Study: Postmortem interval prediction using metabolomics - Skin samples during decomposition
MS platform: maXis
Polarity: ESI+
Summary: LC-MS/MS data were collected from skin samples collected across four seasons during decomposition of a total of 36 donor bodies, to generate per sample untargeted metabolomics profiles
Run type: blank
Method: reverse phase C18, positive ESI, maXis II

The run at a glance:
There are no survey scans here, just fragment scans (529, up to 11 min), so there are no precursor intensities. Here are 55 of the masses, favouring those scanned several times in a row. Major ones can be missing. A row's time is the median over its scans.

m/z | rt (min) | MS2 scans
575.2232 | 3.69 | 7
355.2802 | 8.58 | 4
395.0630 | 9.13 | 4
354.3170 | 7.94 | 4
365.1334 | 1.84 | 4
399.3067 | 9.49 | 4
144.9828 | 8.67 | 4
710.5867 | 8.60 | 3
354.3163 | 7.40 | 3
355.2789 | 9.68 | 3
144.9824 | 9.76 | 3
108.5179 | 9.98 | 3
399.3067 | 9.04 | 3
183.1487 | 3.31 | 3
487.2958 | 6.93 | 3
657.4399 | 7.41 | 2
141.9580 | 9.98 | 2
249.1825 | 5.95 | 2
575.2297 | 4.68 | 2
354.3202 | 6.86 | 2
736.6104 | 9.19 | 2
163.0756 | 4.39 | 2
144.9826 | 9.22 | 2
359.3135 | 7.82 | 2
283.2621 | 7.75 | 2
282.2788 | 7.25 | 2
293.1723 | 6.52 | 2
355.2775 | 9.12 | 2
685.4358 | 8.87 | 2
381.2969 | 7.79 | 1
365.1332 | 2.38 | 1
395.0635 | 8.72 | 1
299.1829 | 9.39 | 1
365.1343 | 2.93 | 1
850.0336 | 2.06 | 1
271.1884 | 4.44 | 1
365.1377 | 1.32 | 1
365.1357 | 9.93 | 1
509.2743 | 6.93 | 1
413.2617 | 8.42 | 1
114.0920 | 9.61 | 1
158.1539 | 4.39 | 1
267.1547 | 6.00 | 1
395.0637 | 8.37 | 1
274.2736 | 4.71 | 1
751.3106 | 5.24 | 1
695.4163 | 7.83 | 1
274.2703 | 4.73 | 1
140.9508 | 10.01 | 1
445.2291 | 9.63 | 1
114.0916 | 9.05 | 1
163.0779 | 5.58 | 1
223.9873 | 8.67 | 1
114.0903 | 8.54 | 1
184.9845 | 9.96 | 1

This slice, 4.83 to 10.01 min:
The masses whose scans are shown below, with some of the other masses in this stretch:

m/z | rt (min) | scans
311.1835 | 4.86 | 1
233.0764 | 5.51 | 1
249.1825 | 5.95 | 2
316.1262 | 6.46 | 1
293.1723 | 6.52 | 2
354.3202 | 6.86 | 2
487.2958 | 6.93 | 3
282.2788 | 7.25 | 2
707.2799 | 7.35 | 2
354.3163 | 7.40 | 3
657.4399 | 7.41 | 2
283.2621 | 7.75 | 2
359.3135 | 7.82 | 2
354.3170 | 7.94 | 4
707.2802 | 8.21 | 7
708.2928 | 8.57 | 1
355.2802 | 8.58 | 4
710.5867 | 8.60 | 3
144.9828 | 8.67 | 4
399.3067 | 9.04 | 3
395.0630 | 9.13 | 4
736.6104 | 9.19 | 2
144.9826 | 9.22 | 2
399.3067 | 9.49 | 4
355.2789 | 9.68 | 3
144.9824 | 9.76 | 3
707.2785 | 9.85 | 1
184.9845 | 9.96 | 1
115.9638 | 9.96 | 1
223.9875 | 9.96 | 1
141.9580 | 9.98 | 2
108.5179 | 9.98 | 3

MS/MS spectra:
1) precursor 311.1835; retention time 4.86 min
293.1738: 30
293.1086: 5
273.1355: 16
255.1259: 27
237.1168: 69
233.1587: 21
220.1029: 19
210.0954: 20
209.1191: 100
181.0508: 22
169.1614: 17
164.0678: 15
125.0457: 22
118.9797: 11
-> Best ion formula, uncertain: C17H27O5+. The call may need more than this one scan.

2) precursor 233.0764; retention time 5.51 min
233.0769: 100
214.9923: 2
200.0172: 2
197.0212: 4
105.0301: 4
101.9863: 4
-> Composition C11H14NaO4+; not identified further. Another ion of the same compound would help confirm this.

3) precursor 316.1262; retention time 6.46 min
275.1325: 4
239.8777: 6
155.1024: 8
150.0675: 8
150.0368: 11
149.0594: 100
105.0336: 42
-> Tentatively Diethylene glycol dibenzoate, O=C(OCCOCCOC(=O)c1ccccc1)c1ccccc1 (C18H18O5, [M+H]+). The selected precursor is its M+1 isotope peak. Confidence 0.63.

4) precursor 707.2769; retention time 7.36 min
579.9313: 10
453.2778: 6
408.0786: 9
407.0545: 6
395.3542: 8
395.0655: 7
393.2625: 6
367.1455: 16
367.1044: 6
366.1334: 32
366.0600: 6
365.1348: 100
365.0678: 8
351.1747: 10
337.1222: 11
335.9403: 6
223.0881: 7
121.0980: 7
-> [2M+Na]+ of C20H22O5, probably Di(propylene glycol) dibenzoate, CC(COCC(C)OC(=O)c1ccccc1)OC(=O)c1ccccc1. Another ion of the same compound would help confirm this. Confidence 0.72.
Assigned peaks: 365.0678 C20H13O7+; 367.1044 C17H19O9+

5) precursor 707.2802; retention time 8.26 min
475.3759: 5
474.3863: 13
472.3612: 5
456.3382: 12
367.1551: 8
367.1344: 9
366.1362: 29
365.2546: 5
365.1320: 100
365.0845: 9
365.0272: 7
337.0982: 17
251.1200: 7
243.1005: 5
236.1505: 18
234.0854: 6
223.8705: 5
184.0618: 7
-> Tentatively Di(propylene glycol) dibenzoate, CC(COCC(C)OC(=O)c1ccccc1)OC(=O)c1ccccc1 (C20H22O5, [2M+Na]+). Another ion of the same compound would help confirm this. Confidence 0.51.

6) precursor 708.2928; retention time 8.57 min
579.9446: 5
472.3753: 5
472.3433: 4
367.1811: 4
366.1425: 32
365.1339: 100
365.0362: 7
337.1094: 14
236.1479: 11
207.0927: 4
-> Ranked ion formulas (unconfirmed): C31H50NO15S+ 0.08.

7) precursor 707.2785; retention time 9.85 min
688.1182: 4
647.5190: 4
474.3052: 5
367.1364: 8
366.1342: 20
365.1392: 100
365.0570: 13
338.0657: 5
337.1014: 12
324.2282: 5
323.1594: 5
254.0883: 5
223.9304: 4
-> Tentatively Di(propylene glycol) dibenzoate, CC(COCC(C)OC(=O)c1ccccc1)OC(=O)c1ccccc1 (C20H22O5, [2M+Na]+). Another ion of the same compound would help confirm this. Confidence 0.55.
Assigned peaks: 323.1594 C19H24NaO3+

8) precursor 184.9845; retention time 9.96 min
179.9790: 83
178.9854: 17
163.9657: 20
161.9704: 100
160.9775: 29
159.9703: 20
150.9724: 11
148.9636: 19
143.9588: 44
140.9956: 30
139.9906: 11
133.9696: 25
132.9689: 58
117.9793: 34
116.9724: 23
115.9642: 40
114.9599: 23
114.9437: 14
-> Likely inorganic or metal-containing ion. This scan alone may not settle the call. Confidence 0.78.

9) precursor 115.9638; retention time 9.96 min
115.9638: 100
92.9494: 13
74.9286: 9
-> Likely inorganic or metal-containing ion. This scan alone may not settle the call. Confidence 0.78.

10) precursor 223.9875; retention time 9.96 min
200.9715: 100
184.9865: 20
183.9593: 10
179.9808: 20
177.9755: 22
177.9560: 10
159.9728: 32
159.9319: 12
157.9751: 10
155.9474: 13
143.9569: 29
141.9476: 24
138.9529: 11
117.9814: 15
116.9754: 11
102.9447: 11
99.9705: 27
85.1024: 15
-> Likely inorganic or metal-containing ion. This scan alone may not settle the call. Confidence 0.77.

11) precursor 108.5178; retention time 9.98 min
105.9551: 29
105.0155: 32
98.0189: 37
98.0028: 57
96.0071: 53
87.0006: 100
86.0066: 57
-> Likely inorganic or metal-containing ion. This scan alone may not settle the call. Confidence 0.78.

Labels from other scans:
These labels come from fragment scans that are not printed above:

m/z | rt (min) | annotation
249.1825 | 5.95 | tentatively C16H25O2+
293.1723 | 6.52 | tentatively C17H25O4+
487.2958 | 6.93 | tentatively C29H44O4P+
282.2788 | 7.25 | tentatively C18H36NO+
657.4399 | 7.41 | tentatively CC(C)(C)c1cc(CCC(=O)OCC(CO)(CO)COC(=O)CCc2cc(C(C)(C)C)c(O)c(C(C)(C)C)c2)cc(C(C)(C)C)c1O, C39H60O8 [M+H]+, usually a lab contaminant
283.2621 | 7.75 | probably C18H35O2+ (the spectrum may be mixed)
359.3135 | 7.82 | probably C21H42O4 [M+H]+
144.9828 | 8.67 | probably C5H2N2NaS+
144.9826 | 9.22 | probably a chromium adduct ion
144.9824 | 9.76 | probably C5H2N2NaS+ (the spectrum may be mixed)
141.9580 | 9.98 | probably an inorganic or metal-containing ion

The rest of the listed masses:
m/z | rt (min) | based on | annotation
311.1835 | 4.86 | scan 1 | tentatively C17H27O5+
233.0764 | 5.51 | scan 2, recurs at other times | probably C11H14NaO4+ (perhaps background, or a peak's tail)
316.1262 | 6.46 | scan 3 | perhaps an isotope peak of C18H19O5+
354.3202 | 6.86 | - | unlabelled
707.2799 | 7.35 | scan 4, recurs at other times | likely Di(propylene glycol) dibenzoate, C20H22O5 [2M+Na]+, usually a lab contaminant (perhaps background, or a peak's tail)
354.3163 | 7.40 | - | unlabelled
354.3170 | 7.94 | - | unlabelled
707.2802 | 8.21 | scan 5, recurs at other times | tentatively Di(propylene glycol) dibenzoate, C20H22O5 [2M+Na]+, usually a lab contaminant (perhaps background, or a peak's tail)
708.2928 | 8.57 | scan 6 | unlabelled
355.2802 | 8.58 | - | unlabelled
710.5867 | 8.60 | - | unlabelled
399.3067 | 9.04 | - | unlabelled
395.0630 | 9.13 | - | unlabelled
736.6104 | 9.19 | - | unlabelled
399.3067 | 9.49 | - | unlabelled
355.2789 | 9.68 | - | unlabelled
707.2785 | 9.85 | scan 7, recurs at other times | tentatively Di(propylene glycol) dibenzoate, C20H22O5 [2M+Na]+, usually a lab contaminant (perhaps background, or a peak's tail)
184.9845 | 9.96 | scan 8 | probably an inorganic or metal-containing ion
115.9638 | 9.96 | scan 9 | probably an inorganic or metal-containing ion
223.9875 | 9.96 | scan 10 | probably an inorganic or metal-containing ion
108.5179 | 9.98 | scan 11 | probably an inorganic or metal-containing ion